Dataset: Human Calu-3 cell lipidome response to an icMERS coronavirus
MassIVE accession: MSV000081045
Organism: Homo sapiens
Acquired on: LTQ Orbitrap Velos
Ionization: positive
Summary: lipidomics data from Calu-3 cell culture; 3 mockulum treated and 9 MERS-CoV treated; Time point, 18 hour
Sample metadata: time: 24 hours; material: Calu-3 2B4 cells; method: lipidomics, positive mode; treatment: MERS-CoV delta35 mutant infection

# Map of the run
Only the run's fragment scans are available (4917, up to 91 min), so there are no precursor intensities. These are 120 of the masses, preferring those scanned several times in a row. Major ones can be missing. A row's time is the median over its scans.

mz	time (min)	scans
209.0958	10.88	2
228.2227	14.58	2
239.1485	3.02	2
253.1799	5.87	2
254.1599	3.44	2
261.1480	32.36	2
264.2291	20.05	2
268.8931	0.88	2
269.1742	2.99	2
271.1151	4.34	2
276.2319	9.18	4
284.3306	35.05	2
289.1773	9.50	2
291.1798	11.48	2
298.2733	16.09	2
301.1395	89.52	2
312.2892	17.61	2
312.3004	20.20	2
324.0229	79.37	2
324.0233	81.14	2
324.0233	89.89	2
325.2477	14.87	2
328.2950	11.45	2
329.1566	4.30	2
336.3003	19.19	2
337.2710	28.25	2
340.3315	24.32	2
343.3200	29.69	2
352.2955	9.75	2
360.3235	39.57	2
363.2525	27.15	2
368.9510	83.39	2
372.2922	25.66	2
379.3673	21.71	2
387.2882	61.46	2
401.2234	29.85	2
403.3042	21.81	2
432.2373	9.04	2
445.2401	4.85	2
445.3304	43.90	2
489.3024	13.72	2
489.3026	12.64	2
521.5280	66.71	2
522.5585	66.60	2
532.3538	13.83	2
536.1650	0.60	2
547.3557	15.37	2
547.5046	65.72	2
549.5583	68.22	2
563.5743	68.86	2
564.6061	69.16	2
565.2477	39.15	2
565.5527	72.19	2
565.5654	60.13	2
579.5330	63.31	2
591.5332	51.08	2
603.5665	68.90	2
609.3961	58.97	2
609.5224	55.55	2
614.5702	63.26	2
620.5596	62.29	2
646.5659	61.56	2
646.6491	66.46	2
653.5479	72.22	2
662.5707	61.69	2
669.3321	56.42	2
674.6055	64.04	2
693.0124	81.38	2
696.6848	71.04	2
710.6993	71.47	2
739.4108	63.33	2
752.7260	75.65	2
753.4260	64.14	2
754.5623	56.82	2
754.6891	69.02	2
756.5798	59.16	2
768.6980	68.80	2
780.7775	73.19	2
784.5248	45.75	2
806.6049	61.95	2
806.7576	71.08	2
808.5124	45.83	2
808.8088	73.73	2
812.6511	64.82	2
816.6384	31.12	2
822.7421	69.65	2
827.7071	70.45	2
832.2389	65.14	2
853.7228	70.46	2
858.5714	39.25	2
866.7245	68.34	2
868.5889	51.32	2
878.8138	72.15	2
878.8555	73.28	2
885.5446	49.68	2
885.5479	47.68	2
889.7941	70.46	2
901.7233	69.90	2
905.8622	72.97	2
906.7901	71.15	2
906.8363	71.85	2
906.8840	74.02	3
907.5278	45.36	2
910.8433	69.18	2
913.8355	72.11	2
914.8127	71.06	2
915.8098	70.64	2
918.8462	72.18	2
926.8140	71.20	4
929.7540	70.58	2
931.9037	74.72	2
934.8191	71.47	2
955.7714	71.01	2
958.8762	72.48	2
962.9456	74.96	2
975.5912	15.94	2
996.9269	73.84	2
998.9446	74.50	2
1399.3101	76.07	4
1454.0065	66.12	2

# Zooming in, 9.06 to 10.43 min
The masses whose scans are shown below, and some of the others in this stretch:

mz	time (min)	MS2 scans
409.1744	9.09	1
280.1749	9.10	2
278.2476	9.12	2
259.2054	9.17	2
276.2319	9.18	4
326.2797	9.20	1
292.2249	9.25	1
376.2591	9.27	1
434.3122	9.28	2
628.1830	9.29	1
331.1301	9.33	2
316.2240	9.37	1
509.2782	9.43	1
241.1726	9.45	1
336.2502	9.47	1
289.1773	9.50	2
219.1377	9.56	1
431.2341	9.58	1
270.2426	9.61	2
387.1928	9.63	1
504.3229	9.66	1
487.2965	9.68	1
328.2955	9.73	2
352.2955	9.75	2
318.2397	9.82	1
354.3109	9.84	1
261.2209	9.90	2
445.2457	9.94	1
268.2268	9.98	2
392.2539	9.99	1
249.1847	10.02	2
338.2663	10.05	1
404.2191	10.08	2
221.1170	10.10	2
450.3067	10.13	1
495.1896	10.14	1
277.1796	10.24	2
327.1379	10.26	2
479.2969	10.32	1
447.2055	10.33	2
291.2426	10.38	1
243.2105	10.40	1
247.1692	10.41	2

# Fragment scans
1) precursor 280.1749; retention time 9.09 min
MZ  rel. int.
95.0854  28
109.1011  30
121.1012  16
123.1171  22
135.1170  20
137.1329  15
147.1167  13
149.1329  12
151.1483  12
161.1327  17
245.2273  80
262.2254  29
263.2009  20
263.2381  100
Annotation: Small ions: 161.1327 C12H17+, 151.1483 C11H19+, 149.1329 C11H17+, 137.1329 C10H17+, 135.1170 C10H15+, 123.1171 C9H15+, 121.1012 C9H13+, 109.1011 C8H13+.

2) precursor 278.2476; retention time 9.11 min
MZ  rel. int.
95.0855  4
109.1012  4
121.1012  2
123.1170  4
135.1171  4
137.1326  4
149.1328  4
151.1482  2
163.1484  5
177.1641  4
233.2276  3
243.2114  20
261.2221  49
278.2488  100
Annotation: The ion is C18H32NO+.
Fragment ions: 95.0855 C7H11+; 109.1012 C8H13+; 121.1012 C9H13+; 123.1170 C9H15+; 135.1171 C10H15+; 137.1326 C10H17+; 149.1328 C11H17+; 151.1482 C11H19+; 163.1484 C12H19+; 177.1641 C13H21+; 233.2276 C17H29+ loss of CH3NO; 243.2114 C18H27+ loss of H2O + NH3; 261.2221 C18H29O+ loss of NH3; 278.2488 C18H32NO+ (precursor)

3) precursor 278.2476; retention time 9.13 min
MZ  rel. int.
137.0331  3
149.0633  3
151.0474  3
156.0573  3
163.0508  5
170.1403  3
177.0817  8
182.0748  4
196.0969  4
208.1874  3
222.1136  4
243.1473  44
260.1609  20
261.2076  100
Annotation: The ion is C18H32NO+. This scan alone may not settle the call.

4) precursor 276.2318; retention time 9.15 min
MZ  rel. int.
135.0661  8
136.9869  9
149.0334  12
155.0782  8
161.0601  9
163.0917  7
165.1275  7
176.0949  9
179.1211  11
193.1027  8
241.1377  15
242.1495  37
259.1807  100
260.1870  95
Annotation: The ion is C18H30NO+. This scan alone may not settle the call. Some main peaks are unassigned, so the spectrum may be mixed.

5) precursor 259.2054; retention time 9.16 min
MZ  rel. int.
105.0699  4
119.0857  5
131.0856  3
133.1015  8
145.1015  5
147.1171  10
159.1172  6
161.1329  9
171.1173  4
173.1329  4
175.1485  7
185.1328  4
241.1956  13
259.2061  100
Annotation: The ion is C18H27O+.
Fragment ions: 105.0699 C8H9+; 119.0857 C9H11+; 131.0856 C10H11+; 133.1015 C10H13+; 145.1015 C11H13+; 147.1171 C11H15+; 159.1172 C12H15+; 161.1329 C12H17+ loss of C6H10O; 171.1173 C13H15+ loss of C5H12O; 173.1329 C13H17+ loss of C5H10O; 175.1485 C13H19+ loss of C5H8O; 185.1328 C14H17+ loss of C4H10O; 241.1956 C18H25+ loss of H2O; 259.2061 C18H27O+ (precursor)

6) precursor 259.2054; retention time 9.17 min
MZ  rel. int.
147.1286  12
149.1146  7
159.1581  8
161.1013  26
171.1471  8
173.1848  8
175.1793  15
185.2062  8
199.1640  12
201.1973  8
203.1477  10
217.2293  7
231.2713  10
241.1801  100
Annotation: The ion is C18H27O+. This scan alone may not settle the call. Some main peaks are unassigned, so the spectrum may be mixed.

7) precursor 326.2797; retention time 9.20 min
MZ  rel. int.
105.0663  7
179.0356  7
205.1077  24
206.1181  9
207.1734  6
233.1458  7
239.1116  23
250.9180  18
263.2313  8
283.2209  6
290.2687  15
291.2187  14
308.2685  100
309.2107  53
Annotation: Tentative composition C18H36N3O2+. Some main peaks are unassigned, so the spectrum may be mixed.

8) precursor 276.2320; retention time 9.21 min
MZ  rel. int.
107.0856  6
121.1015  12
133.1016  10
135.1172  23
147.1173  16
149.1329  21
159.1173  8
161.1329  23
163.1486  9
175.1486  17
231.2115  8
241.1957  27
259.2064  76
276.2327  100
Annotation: The ion is C18H30NO+.
Fragment ions: 107.0856 C8H11+; 121.1015 C9H13+; 133.1016 C10H13+; 135.1172 C10H15+; 147.1173 C11H15+; 149.1329 C11H17+; 159.1173 C12H15+; 161.1329 C12H17+; 163.1486 C12H19+; 175.1486 C13H19+; 231.2115 C17H27+ loss of CH3NO; 241.1957 C18H25+ loss of H2O + NH3; 259.2064 C18H27O+ loss of NH3; 276.2327 C18H30NO+ (precursor)

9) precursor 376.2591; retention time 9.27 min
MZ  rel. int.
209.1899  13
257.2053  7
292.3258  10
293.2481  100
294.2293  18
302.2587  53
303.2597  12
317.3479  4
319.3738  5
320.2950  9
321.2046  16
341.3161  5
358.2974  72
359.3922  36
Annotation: Tentative composition C21H34N3O3+. This ion alone may not settle the call.
Fragment ions: 209.1899 C14H25O+; 293.2481 C19H33O2+ loss of C2HN3O; 302.2587 C19H32N3+ loss of C2H2O3; 321.2046 C17H27N3O3+•

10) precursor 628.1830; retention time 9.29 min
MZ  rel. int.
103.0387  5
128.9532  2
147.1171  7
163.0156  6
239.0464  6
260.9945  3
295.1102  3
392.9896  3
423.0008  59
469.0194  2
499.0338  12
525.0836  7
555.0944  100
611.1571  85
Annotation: Mass differences fit NH3 to 611.1571. Small ions: 147.1171 C11H15+. Formula candidates: C34H31ClN3O7+, score 0.15; C28H37BrF2N3O6+, score 0.14.

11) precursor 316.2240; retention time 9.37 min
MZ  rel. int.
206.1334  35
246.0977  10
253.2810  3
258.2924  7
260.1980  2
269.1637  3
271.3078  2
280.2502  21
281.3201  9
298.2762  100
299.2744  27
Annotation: The ion is C18H31NNaO2+. This ion alone may not settle the call. Some main peaks are unassigned, so the spectrum may be mixed.

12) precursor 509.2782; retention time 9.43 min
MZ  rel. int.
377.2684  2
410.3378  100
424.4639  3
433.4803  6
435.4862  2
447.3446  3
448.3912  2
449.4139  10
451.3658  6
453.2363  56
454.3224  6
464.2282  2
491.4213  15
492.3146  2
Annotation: The ion is C29H43NaO4P+. This ion alone may not settle the call.

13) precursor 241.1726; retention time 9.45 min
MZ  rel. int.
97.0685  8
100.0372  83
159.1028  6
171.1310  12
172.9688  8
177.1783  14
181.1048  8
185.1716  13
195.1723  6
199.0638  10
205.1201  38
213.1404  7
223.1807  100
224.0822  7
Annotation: The ion is C13H25N2S+. This scan alone may not settle the call. Some main peaks are unassigned, so the spectrum may be mixed.

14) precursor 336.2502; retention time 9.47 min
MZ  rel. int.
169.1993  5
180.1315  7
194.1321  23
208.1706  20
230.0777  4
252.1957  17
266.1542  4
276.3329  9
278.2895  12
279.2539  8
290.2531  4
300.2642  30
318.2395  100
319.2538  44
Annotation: Tentative composition C18H35NNaO3+. This ion alone may not settle the call.
Fragment ions: 208.1706 C13H22NO+; 252.1957 C15H26NO2+; 318.2395 C18H33NNaO2+ loss of H2O

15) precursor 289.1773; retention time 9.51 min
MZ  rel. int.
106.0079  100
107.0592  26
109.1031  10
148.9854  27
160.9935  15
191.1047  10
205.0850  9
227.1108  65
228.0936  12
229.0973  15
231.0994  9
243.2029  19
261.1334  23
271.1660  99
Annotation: Tentative composition C16H26NaO3+. This ion alone may not settle the call. Some main peaks are unassigned, so the spectrum may be mixed.

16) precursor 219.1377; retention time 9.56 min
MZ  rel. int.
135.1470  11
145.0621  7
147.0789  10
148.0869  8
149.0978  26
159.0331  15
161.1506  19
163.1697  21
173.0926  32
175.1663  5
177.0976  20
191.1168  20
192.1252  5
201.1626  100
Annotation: The ion is C14H19O2+. This scan alone may not settle the call. Some main peaks are unassigned, so the spectrum may be mixed.

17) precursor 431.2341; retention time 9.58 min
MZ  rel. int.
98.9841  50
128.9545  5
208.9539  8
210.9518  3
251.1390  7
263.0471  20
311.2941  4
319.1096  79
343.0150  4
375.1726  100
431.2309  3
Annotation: Mass differences fit C4H8 to 375.1726. Formula candidates: C25H36O4P+, score 0.21.

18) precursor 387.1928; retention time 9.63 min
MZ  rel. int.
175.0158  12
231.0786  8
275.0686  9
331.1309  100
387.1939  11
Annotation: Mass differences fit C4H8 to 331.1309. Formula candidates: C19H32O6P+, score 0.21.

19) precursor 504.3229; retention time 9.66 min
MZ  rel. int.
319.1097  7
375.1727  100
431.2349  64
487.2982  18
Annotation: Tentative composition C29H47NO4P+.
Fragment ions: 319.1097 C17H20O4P+; 375.1727 C21H28O4P+; 431.2349 C25H36O4P+ loss of C4H11N; 487.2982 C29H44O4P+ loss of NH3
Chance of each structure for C29H43O4P [M+NH4]+: CC(C)(C)c1cc2c(c(C(C)(C)C)c1)OP(=O)(O)Oc1c(cc(C(C)(C)C)cc1C(C)(C)C)C2, p=0.47; other, p=0.53

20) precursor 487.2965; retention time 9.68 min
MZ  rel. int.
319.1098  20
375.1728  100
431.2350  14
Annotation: [M+H]+ of C29H43O4P; best candidate, uncertain: CC(C)(C)c1cc2c(c(C(C)(C)C)c1)OP(=O)(O)Oc1c(cc(C(C)(C)C)cc1C(C)(C)C)C2. Likely class: Organic phosphoric acids and derivatives.
Fragment ions: 319.1098 C17H20O4P+; 375.1728 C21H28O4P+; 431.2350 C25H36O4P+ loss of C4H8
Chance of each structure for C29H43O4P [M+H]+: CC(C)(C)c1cc2c(c(C(C)(C)C)c1)OP(=O)(O)Oc1c(cc(C(C)(C)C)cc1C(C)(C)C)C2, p=0.54; CC(C)(C)c1ccc2c(C(C)(C)C)c1Cc1c(C(C)(C)C)ccc(c1C(C)(C)C)OP(=O)(O)O2, p=0.04; COP1(=O)Oc2c(cc(C(C)(C)C)cc2C(C)(C)C)-c2cc(C(C)(C)C)cc(C(C)(C)C)c2O1, p=0.04; CC(C)(C)c1cc2c(c(C(C)(C)C)c1)Cc1c(cc(C(C)(C)C)cc1C(C)(C)C)OP(=O)(O)O2, p=0.04; other, p=0.34

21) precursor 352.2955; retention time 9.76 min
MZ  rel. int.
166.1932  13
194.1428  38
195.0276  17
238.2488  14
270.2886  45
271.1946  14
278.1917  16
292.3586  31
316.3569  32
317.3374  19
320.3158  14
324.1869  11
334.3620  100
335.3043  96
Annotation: Tentative composition C20H38N3O2+. This scan alone may not settle the call. Some main peaks are unassigned, so the spectrum may be mixed.

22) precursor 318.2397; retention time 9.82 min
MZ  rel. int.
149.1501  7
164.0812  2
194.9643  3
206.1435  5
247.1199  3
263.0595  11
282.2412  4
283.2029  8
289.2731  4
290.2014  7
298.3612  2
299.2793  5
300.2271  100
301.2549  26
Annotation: The ion is C18H33NNaO2+. This ion alone may not settle the call.

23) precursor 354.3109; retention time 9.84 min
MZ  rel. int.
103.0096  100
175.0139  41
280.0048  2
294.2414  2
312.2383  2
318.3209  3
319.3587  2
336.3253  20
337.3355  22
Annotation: Likely siloxane background ion. This scan alone may not settle the call.

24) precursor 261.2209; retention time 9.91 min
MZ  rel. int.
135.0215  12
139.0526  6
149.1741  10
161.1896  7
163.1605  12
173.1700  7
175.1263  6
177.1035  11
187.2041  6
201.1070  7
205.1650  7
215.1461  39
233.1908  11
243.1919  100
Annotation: The ion is C18H29O+. This scan alone may not settle the call. Some main peaks are unassigned, so the spectrum may be mixed.

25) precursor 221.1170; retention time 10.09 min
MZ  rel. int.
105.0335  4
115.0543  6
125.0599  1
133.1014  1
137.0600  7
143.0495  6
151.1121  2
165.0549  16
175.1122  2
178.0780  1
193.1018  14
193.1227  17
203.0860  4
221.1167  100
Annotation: Ion C13H17O3+, likely [M+H]+ of C13H16O3; structure open.
Fragment ions: 105.0335 C7H5O+; 115.0543 C9H7+; 125.0599 C7H9O2+ loss of C6H8O; 133.1014 C10H13+ loss of C3H4O3; 137.0600 C8H9O2+ loss of C5H8O; 143.0495 C10H7O+; 151.1121 C10H15O+ loss of C3H2O2; 165.0549 C9H9O3+ loss of C4H8; 175.1122 C12H15O+ loss of CH2O2; 193.1227 C12H17O2+ loss of CO; 221.1167 C13H17O3+ (precursor)
Chance of each structure for C13H16O3 [M+H]+: 8-methoxy-2,2-dimethyl-3,4-dihydrochromene-6-carbaldehyde, COc1cc(C=O)cc2c1OC(C)(C)CC2, p=0.28; other, p=0.72

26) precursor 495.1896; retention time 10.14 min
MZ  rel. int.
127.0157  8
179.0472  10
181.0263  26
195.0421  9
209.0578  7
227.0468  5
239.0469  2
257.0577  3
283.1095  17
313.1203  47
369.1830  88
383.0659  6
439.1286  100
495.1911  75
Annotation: Mass differences fit C4H8 to 439.1286. Formula candidates: C21H37O9P2+, score 0.82. If right, neutral C21H36O9P2, [M+H]+. Under C21H37O9P2+: assigned ions: 439.1286 C17H29O9P2+, 383.0659 C13H21O9P2+, 369.1830 C19H30O5P+, 313.1203 C15H22O5P+, 283.1095 C14H20O4P+, 227.0468 C10H12O4P+, 209.0578 C7H14O5P+, 195.0421 C6H12O5P+, 181.0263 C5H10O5P+, 179.0472 C6H12O4P+, 127.0157 C2H8O4P+.

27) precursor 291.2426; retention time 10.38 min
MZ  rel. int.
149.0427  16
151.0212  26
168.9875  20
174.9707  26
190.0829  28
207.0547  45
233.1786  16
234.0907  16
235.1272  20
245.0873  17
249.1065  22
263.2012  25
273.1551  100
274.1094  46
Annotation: Tentative composition C18H31N2O+. This scan alone may not settle the call. Some main peaks are unassigned, so the spectrum may be mixed.

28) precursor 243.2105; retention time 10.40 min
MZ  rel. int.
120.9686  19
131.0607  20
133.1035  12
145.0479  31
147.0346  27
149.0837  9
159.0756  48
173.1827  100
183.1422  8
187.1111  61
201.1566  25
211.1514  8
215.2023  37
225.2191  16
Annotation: Tentative composition C18H27+. This scan alone may not settle the call. Some main peaks are unassigned, so the spectrum may be mixed.

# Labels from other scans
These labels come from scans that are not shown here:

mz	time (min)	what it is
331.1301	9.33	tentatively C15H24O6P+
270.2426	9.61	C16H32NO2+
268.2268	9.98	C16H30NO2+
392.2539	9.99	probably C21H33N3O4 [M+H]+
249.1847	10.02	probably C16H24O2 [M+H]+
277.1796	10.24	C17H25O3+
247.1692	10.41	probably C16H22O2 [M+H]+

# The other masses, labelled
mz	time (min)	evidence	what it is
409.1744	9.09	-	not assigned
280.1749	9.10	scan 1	not assigned
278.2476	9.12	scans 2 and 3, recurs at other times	C18H32NO+ (perhaps background, or a peak's tail)
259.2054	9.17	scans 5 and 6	C18H27O+
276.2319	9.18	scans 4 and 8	probably C18H30NO+ (the spectrum may be mixed)
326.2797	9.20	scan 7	tentatively C18H36N3O2+ (the spectrum may be mixed)
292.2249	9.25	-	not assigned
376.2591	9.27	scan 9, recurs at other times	tentatively C21H34N3O3+ (perhaps background, or a peak's tail)
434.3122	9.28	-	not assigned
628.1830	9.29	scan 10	not assigned
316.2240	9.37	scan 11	probably C18H31NNaO2+ (the spectrum may be mixed)
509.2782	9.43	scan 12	probably C29H43NaO4P+
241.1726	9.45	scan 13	probably C13H25N2S+ (the spectrum may be mixed)
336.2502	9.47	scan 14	tentatively C18H35NNaO3+
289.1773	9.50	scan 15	tentatively C16H26NaO3+ (the spectrum may be mixed)
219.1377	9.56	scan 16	probably C14H19O2+ (the spectrum may be mixed)
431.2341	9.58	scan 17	not assigned
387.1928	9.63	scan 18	not assigned
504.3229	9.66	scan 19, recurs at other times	tentatively C29H47NO4P+ (perhaps background, or a peak's tail)
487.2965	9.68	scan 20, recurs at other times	tentatively CC(C)(C)c1cc2c(c(C(C)(C)C)c1)OP(=O)(O)Oc1c(cc(C(C)(C)C)cc1C(C)(C)C)C2, C29H43O4P [M+H]+, usually a lab contaminant (perhaps background, or a peak's tail)
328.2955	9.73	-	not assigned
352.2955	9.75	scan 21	tentatively C20H38N3O2+ (the spectrum may be mixed)
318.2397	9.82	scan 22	probably C18H33NNaO2+
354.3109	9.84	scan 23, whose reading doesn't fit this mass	not assigned
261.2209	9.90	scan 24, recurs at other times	probably C18H29O+ (the spectrum may be mixed) (perhaps background, or a peak's tail)
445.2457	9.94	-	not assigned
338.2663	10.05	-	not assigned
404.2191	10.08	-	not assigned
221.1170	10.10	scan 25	probably C13H16O3 [M+H]+
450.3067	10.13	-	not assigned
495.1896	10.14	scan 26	not assigned
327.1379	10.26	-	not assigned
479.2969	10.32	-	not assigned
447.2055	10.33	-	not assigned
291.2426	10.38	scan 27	tentatively C18H31N2O+ (the spectrum may be mixed)
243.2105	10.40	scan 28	tentatively C18H27+ (the spectrum may be mixed)